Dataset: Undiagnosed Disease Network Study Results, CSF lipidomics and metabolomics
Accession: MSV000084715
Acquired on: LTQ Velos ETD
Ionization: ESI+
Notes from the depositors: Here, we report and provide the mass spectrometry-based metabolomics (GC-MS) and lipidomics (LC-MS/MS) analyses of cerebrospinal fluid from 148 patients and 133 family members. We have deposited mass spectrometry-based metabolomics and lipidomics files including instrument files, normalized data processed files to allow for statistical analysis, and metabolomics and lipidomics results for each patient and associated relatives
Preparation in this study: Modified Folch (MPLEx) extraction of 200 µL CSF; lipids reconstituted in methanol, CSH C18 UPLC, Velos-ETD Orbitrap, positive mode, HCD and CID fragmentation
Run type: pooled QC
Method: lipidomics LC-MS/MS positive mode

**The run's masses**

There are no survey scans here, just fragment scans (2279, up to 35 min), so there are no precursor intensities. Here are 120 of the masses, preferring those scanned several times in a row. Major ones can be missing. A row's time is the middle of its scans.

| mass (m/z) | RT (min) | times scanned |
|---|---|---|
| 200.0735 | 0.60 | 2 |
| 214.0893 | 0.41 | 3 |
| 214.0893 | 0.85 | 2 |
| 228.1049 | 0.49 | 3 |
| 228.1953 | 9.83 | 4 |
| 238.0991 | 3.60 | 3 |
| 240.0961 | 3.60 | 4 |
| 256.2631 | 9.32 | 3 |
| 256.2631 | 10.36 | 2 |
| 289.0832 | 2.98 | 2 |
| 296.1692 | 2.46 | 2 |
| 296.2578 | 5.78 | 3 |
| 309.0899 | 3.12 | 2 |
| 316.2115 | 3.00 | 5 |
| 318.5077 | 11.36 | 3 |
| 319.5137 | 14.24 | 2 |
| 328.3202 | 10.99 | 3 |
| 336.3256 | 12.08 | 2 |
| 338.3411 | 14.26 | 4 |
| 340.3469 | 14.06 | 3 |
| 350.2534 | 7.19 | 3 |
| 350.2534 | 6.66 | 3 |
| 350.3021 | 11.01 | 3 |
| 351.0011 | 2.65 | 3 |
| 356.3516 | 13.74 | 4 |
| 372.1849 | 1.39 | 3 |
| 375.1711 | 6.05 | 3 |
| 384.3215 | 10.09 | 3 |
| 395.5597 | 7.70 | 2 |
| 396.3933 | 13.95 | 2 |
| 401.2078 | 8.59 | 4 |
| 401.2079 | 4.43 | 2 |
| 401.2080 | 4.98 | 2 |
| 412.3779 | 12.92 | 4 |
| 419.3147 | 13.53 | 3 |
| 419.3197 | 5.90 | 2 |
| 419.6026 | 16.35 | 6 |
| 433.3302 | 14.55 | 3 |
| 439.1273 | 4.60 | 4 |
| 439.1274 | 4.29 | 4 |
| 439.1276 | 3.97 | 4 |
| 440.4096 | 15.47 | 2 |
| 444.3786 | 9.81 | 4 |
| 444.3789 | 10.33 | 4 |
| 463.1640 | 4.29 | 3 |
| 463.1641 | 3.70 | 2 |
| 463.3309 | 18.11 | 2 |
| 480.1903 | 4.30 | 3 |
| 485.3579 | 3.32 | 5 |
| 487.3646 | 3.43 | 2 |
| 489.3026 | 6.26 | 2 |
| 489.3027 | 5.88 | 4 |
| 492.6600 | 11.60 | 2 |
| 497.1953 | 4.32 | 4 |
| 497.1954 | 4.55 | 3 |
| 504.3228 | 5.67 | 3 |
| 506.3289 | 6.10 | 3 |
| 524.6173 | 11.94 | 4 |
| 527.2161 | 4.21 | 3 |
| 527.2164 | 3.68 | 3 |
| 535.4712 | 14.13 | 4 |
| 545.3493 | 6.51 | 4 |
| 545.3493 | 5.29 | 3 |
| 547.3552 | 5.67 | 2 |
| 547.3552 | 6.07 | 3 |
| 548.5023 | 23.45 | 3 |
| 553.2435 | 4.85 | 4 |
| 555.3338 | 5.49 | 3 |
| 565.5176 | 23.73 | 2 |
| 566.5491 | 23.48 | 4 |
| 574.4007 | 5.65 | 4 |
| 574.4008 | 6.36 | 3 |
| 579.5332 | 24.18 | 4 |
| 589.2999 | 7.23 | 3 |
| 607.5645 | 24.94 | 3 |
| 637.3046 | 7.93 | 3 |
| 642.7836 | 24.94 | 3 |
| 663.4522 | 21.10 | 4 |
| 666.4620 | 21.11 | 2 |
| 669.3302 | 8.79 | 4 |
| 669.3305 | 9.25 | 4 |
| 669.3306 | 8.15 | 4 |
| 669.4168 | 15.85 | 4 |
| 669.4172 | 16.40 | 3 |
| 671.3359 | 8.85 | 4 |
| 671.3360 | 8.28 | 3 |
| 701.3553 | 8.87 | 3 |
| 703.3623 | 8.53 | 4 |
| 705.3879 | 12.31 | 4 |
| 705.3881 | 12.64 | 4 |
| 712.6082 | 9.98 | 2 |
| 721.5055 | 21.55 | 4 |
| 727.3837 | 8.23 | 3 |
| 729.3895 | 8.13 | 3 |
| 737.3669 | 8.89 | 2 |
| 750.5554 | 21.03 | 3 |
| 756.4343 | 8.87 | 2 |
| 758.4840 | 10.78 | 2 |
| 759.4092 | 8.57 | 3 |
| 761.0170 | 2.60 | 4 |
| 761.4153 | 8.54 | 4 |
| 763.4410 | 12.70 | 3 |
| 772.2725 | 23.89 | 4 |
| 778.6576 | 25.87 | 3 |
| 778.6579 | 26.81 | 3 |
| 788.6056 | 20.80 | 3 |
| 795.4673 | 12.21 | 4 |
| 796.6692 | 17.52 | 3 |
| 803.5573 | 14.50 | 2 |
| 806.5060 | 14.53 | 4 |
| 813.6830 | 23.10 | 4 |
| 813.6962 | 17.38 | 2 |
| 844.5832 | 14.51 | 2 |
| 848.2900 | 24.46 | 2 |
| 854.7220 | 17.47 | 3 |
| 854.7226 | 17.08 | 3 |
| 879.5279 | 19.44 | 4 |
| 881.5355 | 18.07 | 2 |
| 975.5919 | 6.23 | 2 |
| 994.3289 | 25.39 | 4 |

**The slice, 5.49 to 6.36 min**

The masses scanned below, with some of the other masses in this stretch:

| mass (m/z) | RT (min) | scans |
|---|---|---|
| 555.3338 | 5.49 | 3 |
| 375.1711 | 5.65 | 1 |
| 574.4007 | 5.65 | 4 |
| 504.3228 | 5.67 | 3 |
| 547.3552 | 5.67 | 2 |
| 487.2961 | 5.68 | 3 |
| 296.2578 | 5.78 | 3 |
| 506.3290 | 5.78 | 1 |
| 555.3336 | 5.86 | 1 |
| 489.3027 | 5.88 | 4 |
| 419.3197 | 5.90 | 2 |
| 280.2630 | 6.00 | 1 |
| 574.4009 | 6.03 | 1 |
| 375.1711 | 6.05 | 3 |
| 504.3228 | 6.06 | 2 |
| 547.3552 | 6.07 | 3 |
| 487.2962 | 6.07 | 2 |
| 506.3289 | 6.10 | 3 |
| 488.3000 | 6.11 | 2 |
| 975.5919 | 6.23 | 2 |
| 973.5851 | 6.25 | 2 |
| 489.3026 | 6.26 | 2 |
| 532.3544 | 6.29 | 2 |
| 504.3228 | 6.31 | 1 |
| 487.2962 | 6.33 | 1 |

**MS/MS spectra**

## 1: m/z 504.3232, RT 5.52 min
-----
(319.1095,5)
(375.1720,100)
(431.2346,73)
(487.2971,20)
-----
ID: [M+NH4]+ of C29H43O4P; best candidate, uncertain: CC(C)(C)c1cc2c(c(C(C)(C)C)c1)OP(=O)(O)Oc1c(cc(C(C)(C)C)cc1C(C)(C)C)C2. Confidence 0.62.
Structure candidates for C29H43O4P [M+NH4]+, most likely first:
- CC(C)(C)c1cc2c(c(C(C)(C)C)c1)OP(=O)(O)Oc1c(cc(C(C)(C)C)cc1C(C)(C)C)C2 (0.62)
- something else (0.38)
Peaks:
- 487.2971 = C29H44O4P+
- 431.2346 = C25H36O4P+
- 375.1720 = C21H28O4P+
- 319.1095 = C17H20O4P+

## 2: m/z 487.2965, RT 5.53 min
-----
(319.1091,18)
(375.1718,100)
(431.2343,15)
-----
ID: [M+H]+ of C29H43O4P; best candidate, uncertain: CC(C)(C)c1cc2c(c(C(C)(C)C)c1)OP(=O)(O)Oc1c(cc(C(C)(C)C)cc1C(C)(C)C)C2. Confidence 0.54. Class: Organic phosphoric acids and derivatives.
Structure candidates for C29H43O4P [M+H]+, most likely first:
- CC(C)(C)c1cc2c(c(C(C)(C)C)c1)OP(=O)(O)Oc1c(cc(C(C)(C)C)cc1C(C)(C)C)C2 (0.54)
- CC(C)(C)c1ccc2c(C(C)(C)C)c1Cc1c(C(C)(C)C)ccc(c1C(C)(C)C)OP(=O)(O)O2 (0.04)
- COP1(=O)Oc2c(cc(C(C)(C)C)cc2C(C)(C)C)-c2cc(C(C)(C)C)cc(C(C)(C)C)c2O1 (0.04)
- CC(C)(C)c1cc2c(c(C(C)(C)C)c1)Cc1c(cc(C(C)(C)C)cc1C(C)(C)C)OP(=O)(O)O2 (0.04)
- something else (0.34)
Peaks:
- 431.2343 = C25H36O4P+
- 375.1718 = C21H28O4P+
- 319.1091 = C17H20O4P+

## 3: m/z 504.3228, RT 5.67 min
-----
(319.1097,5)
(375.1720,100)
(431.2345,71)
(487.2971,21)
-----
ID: [M+NH4]+ of C29H43O4P; best candidate, uncertain: CC(C)(C)c1cc2c(c(C(C)(C)C)c1)OP(=O)(O)Oc1c(cc(C(C)(C)C)cc1C(C)(C)C)C2. Confidence 0.62.
Structure candidates for C29H43O4P [M+NH4]+, most likely first:
- CC(C)(C)c1cc2c(c(C(C)(C)C)c1)OP(=O)(O)Oc1c(cc(C(C)(C)C)cc1C(C)(C)C)C2 (0.62)
- something else (0.38)
Peaks:
- 487.2971 = C29H44O4P+
- 431.2345 = C25H36O4P+
- 375.1720 = C21H28O4P+
- 319.1097 = C17H20O4P+

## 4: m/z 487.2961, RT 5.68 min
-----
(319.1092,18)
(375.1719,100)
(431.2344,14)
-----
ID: [M+H]+ of C29H43O4P; best candidate, uncertain: CC(C)(C)c1cc2c(c(C(C)(C)C)c1)OP(=O)(O)Oc1c(cc(C(C)(C)C)cc1C(C)(C)C)C2. Confidence 0.54. Class: Organic phosphoric acids and derivatives.
Structure candidates for C29H43O4P [M+H]+, most likely first:
- CC(C)(C)c1cc2c(c(C(C)(C)C)c1)OP(=O)(O)Oc1c(cc(C(C)(C)C)cc1C(C)(C)C)C2 (0.54)
- CC(C)(C)c1ccc2c(C(C)(C)C)c1Cc1c(C(C)(C)C)ccc(c1C(C)(C)C)OP(=O)(O)O2 (0.04)
- COP1(=O)Oc2c(cc(C(C)(C)C)cc2C(C)(C)C)-c2cc(C(C)(C)C)cc(C(C)(C)C)c2O1 (0.04)
- CC(C)(C)c1cc2c(c(C(C)(C)C)c1)Cc1c(cc(C(C)(C)C)cc1C(C)(C)C)OP(=O)(O)O2 (0.04)
- something else (0.34)
Peaks:
- 431.2344 = C25H36O4P+
- 375.1719 = C21H28O4P+
- 319.1092 = C17H20O4P+

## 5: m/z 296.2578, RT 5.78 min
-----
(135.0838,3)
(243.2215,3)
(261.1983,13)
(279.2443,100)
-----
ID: Composition C18H34NO2+; not identified further. This scan alone may not settle the call. Some main peaks are unassigned, so the spectrum may be mixed.

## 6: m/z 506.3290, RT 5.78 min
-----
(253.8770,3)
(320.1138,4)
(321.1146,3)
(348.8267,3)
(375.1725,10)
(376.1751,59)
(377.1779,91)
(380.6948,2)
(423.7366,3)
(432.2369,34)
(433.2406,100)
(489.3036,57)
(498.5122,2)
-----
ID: Ion formula probably C29H47NO4P+. What was isolated is the M+2 isotope of that ion. Confidence 0.66.

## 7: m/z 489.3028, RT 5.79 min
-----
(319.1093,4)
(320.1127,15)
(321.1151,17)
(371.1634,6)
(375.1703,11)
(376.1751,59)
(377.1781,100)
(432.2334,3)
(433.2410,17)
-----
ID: Ion formula probably C29H44O4P+. What was isolated is the M+2 isotope of that ion.

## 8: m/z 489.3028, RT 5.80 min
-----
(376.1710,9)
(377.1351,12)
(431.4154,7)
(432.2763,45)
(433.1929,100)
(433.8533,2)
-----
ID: Ion formula probably C29H44O4P+. What was isolated is the M+2 isotope of that ion.

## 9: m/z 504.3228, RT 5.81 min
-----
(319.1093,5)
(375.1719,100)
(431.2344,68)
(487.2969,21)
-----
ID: [M+NH4]+ of C29H43O4P; best candidate, uncertain: CC(C)(C)c1cc2c(c(C(C)(C)C)c1)OP(=O)(O)Oc1c(cc(C(C)(C)C)cc1C(C)(C)C)C2. Confidence 0.62.
Structure candidates for C29H43O4P [M+NH4]+, most likely first:
- CC(C)(C)c1cc2c(c(C(C)(C)C)c1)OP(=O)(O)Oc1c(cc(C(C)(C)C)cc1C(C)(C)C)C2 (0.62)
- something else (0.38)
Peaks:
- 487.2969 = C29H44O4P+
- 431.2344 = C25H36O4P+
- 375.1719 = C21H28O4P+
- 319.1093 = C17H20O4P+

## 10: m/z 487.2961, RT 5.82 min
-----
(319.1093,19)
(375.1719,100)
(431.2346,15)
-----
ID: [M+H]+ of C29H43O4P; best candidate, uncertain: CC(C)(C)c1cc2c(c(C(C)(C)C)c1)OP(=O)(O)Oc1c(cc(C(C)(C)C)cc1C(C)(C)C)C2. Confidence 0.54. Class: Organic phosphoric acids and derivatives.
Structure candidates for C29H43O4P [M+H]+, most likely first:
- CC(C)(C)c1cc2c(c(C(C)(C)C)c1)OP(=O)(O)Oc1c(cc(C(C)(C)C)cc1C(C)(C)C)C2 (0.54)
- CC(C)(C)c1ccc2c(C(C)(C)C)c1Cc1c(C(C)(C)C)ccc(c1C(C)(C)C)OP(=O)(O)O2 (0.04)
- COP1(=O)Oc2c(cc(C(C)(C)C)cc2C(C)(C)C)-c2cc(C(C)(C)C)cc(C(C)(C)C)c2O1 (0.04)
- CC(C)(C)c1cc2c(c(C(C)(C)C)c1)Cc1c(cc(C(C)(C)C)cc1C(C)(C)C)OP(=O)(O)O2 (0.04)
- something else (0.34)
Peaks:
- 431.2346 = C25H36O4P+
- 375.1719 = C21H28O4P+
- 319.1093 = C17H20O4P+

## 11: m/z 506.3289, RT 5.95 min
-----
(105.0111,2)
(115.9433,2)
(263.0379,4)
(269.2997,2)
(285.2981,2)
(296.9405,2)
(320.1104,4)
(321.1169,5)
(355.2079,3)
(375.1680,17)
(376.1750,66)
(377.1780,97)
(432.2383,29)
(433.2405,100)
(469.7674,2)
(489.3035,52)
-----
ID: Ion formula probably C29H47NO4P+. What was isolated is the M+2 isotope of that ion. Confidence 0.65.

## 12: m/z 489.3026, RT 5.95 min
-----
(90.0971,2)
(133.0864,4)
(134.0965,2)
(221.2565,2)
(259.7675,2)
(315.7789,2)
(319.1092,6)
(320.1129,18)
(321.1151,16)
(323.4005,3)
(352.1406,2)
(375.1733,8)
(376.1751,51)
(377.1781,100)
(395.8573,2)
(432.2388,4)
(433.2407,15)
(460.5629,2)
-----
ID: Ion formula probably C29H44O4P+. What was isolated is the M+2 isotope of that ion.

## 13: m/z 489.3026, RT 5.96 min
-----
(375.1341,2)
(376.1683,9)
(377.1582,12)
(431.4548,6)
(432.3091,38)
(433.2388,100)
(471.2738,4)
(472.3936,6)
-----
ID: Ion formula probably C29H44O4P+. What was isolated is the M+2 isotope of that ion.

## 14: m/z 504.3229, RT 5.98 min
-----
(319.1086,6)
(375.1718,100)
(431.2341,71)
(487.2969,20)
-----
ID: [M+NH4]+ of C29H43O4P; best candidate, uncertain: CC(C)(C)c1cc2c(c(C(C)(C)C)c1)OP(=O)(O)Oc1c(cc(C(C)(C)C)cc1C(C)(C)C)C2. Confidence 0.62.
Structure candidates for C29H43O4P [M+NH4]+, most likely first:
- CC(C)(C)c1cc2c(c(C(C)(C)C)c1)OP(=O)(O)Oc1c(cc(C(C)(C)C)cc1C(C)(C)C)C2 (0.62)
- something else (0.38)
Peaks:
- 487.2969 = C29H44O4P+
- 431.2341 = C25H36O4P+
- 375.1718 = C21H28O4P+
- 319.1086 = C17H20O4P+

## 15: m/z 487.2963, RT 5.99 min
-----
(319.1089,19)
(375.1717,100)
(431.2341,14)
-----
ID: [M+H]+ of C29H43O4P; best candidate, uncertain: CC(C)(C)c1cc2c(c(C(C)(C)C)c1)OP(=O)(O)Oc1c(cc(C(C)(C)C)cc1C(C)(C)C)C2. Confidence 0.54. Class: Organic phosphoric acids and derivatives.
Structure candidates for C29H43O4P [M+H]+, most likely first:
- CC(C)(C)c1cc2c(c(C(C)(C)C)c1)OP(=O)(O)Oc1c(cc(C(C)(C)C)cc1C(C)(C)C)C2 (0.54)
- CC(C)(C)c1ccc2c(C(C)(C)C)c1Cc1c(C(C)(C)C)ccc(c1C(C)(C)C)OP(=O)(O)O2 (0.04)
- COP1(=O)Oc2c(cc(C(C)(C)C)cc2C(C)(C)C)-c2cc(C(C)(C)C)cc(C(C)(C)C)c2O1 (0.04)
- CC(C)(C)c1cc2c(c(C(C)(C)C)c1)Cc1c(cc(C(C)(C)C)cc1C(C)(C)C)OP(=O)(O)O2 (0.04)
- something else (0.34)
Peaks:
- 431.2341 = C25H36O4P+
- 375.1717 = C21H28O4P+
- 319.1089 = C17H20O4P+

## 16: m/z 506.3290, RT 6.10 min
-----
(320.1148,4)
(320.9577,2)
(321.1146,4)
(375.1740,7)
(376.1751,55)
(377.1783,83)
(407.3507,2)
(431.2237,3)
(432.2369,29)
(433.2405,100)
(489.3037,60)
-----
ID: Ion formula probably C29H47NO4P+. What was isolated is the M+2 isotope of that ion. Confidence 0.66.

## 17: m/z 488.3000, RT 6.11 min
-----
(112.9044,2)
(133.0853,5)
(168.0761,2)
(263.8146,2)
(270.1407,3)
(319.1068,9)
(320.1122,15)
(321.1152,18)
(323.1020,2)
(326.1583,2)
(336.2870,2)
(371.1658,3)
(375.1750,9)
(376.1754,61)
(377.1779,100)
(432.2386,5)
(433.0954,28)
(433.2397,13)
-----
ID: Composition C29H44O4P+; not identified further. What was isolated is the M+1 isotope of that ion.

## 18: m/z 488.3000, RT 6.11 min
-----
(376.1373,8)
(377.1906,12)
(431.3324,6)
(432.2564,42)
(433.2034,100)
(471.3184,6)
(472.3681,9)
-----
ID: Composition C29H44O4P+; not identified further. What was isolated is the M+1 isotope of that ion.

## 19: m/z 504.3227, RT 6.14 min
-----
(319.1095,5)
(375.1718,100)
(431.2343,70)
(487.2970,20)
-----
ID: [M+NH4]+ of C29H43O4P; best candidate, uncertain: CC(C)(C)c1cc2c(c(C(C)(C)C)c1)OP(=O)(O)Oc1c(cc(C(C)(C)C)cc1C(C)(C)C)C2. Confidence 0.62.
Structure candidates for C29H43O4P [M+NH4]+, most likely first:
- CC(C)(C)c1cc2c(c(C(C)(C)C)c1)OP(=O)(O)Oc1c(cc(C(C)(C)C)cc1C(C)(C)C)C2 (0.62)
- something else (0.38)
Peaks:
- 487.2970 = C29H44O4P+
- 431.2343 = C25H36O4P+
- 375.1718 = C21H28O4P+
- 319.1095 = C17H20O4P+

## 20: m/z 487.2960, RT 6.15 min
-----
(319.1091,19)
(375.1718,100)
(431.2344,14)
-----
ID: [M+H]+ of C29H43O4P; best candidate, uncertain: CC(C)(C)c1cc2c(c(C(C)(C)C)c1)OP(=O)(O)Oc1c(cc(C(C)(C)C)cc1C(C)(C)C)C2. Confidence 0.54. Class: Organic phosphoric acids and derivatives.
Structure candidates for C29H43O4P [M+H]+, most likely first:
- CC(C)(C)c1cc2c(c(C(C)(C)C)c1)OP(=O)(O)Oc1c(cc(C(C)(C)C)cc1C(C)(C)C)C2 (0.54)
- CC(C)(C)c1ccc2c(C(C)(C)C)c1Cc1c(C(C)(C)C)ccc(c1C(C)(C)C)OP(=O)(O)O2 (0.04)
- COP1(=O)Oc2c(cc(C(C)(C)C)cc2C(C)(C)C)-c2cc(C(C)(C)C)cc(C(C)(C)C)c2O1 (0.04)
- CC(C)(C)c1cc2c(c(C(C)(C)C)c1)Cc1c(cc(C(C)(C)C)cc1C(C)(C)C)OP(=O)(O)O2 (0.04)
- something else (0.34)
Peaks:
- 431.2344 = C25H36O4P+
- 375.1718 = C21H28O4P+
- 319.1091 = C17H20O4P+

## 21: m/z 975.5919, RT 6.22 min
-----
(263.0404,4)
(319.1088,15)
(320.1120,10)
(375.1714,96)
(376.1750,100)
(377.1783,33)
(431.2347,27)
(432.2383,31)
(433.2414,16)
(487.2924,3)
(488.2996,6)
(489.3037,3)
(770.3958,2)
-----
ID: Ion formula probably C58H87O8P2+. What was isolated is the M+2 isotope of that ion. Confidence 0.58.

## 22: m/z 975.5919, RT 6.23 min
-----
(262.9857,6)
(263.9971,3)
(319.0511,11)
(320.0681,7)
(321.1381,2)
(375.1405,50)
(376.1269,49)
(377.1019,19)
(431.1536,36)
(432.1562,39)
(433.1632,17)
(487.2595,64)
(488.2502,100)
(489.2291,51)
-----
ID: Ion formula probably C58H87O8P2+. What was isolated is the M+2 isotope of that ion. Confidence 0.55.

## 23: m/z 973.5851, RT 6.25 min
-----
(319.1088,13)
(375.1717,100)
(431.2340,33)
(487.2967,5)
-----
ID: Ion formula probably C58H87O8P2+. This scan alone may not settle the call. Confidence 0.81.

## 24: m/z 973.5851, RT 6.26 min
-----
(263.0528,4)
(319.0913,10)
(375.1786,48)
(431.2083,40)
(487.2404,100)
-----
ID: Ion formula probably C58H87O8P2+. This scan alone may not settle the call. Confidence 0.82.

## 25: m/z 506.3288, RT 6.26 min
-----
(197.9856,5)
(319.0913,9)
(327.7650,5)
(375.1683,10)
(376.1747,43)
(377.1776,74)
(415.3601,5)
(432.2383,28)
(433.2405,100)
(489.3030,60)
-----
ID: Ion formula probably C29H47NO4P+. What was isolated is the M+2 isotope of that ion. Confidence 0.63.

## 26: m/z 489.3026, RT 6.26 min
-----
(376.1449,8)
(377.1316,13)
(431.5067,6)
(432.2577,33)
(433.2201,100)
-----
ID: Ion formula probably C29H44O4P+. What was isolated is the M+2 isotope of that ion.

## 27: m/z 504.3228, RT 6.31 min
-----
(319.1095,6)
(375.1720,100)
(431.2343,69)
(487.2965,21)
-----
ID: [M+NH4]+ of C29H43O4P; best candidate, uncertain: CC(C)(C)c1cc2c(c(C(C)(C)C)c1)OP(=O)(O)Oc1c(cc(C(C)(C)C)cc1C(C)(C)C)C2. Confidence 0.62.
Structure candidates for C29H43O4P [M+NH4]+, most likely first:
- CC(C)(C)c1cc2c(c(C(C)(C)C)c1)OP(=O)(O)Oc1c(cc(C(C)(C)C)cc1C(C)(C)C)C2 (0.62)
- something else (0.38)
Peaks:
- 487.2965 = C29H44O4P+
- 431.2343 = C25H36O4P+
- 375.1720 = C21H28O4P+
- 319.1095 = C17H20O4P+

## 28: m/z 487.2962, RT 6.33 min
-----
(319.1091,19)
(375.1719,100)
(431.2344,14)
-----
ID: [M+H]+ of C29H43O4P; best candidate, uncertain: CC(C)(C)c1cc2c(c(C(C)(C)C)c1)OP(=O)(O)Oc1c(cc(C(C)(C)C)cc1C(C)(C)C)C2. Confidence 0.54. Class: Organic phosphoric acids and derivatives.
Structure candidates for C29H43O4P [M+H]+, most likely first:
- CC(C)(C)c1cc2c(c(C(C)(C)C)c1)OP(=O)(O)Oc1c(cc(C(C)(C)C)cc1C(C)(C)C)C2 (0.54)
- CC(C)(C)c1ccc2c(C(C)(C)C)c1Cc1c(C(C)(C)C)ccc(c1C(C)(C)C)OP(=O)(O)O2 (0.04)
- COP1(=O)Oc2c(cc(C(C)(C)C)cc2C(C)(C)C)-c2cc(C(C)(C)C)cc(C(C)(C)C)c2O1 (0.04)
- CC(C)(C)c1cc2c(c(C(C)(C)C)c1)Cc1c(cc(C(C)(C)C)cc1C(C)(C)C)OP(=O)(O)O2 (0.04)
- something else (0.34)
Peaks:
- 431.2344 = C25H36O4P+
- 375.1719 = C21H28O4P+
- 319.1091 = C17H20O4P+

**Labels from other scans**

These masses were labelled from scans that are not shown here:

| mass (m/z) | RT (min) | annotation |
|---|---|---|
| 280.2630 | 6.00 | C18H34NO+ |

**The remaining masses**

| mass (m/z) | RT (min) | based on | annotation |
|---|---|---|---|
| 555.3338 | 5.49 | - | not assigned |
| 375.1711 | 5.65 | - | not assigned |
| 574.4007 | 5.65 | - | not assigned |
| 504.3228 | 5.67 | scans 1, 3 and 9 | tentatively CC(C)(C)c1cc2c(c(C(C)(C)C)c1)OP(=O)(O)Oc1c(cc(C(C)(C)C)cc1C(C)(C)C)C2, C29H43O4P [M+NH4]+, usually a lab contaminant |
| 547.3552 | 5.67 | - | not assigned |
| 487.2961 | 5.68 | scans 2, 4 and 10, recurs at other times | tentatively CC(C)(C)c1cc2c(c(C(C)(C)C)c1)OP(=O)(O)Oc1c(cc(C(C)(C)C)cc1C(C)(C)C)C2, C29H43O4P [M+H]+, usually a lab contaminant (perhaps background, or a peak's tail) |
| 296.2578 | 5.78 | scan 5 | probably C18H34NO2+ (the spectrum may be mixed) |
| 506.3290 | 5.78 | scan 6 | perhaps an isotope peak of C29H47NO4P+ |
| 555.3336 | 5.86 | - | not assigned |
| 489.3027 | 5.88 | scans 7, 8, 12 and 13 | perhaps an isotope peak of C29H44O4P+ |
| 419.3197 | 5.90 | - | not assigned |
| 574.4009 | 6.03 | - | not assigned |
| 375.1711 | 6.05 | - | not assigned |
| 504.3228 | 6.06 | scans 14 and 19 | tentatively CC(C)(C)c1cc2c(c(C(C)(C)C)c1)OP(=O)(O)Oc1c(cc(C(C)(C)C)cc1C(C)(C)C)C2, C29H43O4P [M+NH4]+, usually a lab contaminant |
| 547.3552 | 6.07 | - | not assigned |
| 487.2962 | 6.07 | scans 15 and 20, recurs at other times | tentatively CC(C)(C)c1cc2c(c(C(C)(C)C)c1)OP(=O)(O)Oc1c(cc(C(C)(C)C)cc1C(C)(C)C)C2, C29H43O4P [M+H]+, usually a lab contaminant (perhaps background, or a peak's tail) |
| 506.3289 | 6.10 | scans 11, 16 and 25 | perhaps an isotope peak of C29H47NO4P+ |
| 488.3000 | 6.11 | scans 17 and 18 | perhaps an isotope peak of C29H44O4P+ |
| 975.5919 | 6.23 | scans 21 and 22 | perhaps an isotope peak of C58H87O8P2+ |
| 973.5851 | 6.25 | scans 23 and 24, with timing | probably [2M+H]+ of the molecule that gives 504.3228 (C29H43O4P), usually a lab contaminant |
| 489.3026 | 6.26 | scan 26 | perhaps an isotope peak of C29H44O4P+ |
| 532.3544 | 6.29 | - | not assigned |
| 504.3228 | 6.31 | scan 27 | tentatively CC(C)(C)c1cc2c(c(C(C)(C)C)c1)OP(=O)(O)Oc1c(cc(C(C)(C)C)cc1C(C)(C)C)C2, C29H43O4P [M+NH4]+, usually a lab contaminant |
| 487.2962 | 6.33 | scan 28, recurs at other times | tentatively CC(C)(C)c1cc2c(c(C(C)(C)C)c1)OP(=O)(O)Oc1c(cc(C(C)(C)C)cc1C(C)(C)C)C2, C29H43O4P [M+H]+, usually a lab contaminant (perhaps background, or a peak's tail) |

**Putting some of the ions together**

- At 6.31 min, 2 masses probably come from one molecule, tentatively CC(C)(C)c1cc2c(c(C(C)(C)C)c1)OP(=O)(O)Oc1c(cc(C(C)(C)C)cc1C(C)(C)C)C2 (C29H43O4P), usually a lab contaminant: 504.3228 [M+NH4]+ and 973.5851 [2M+H]+.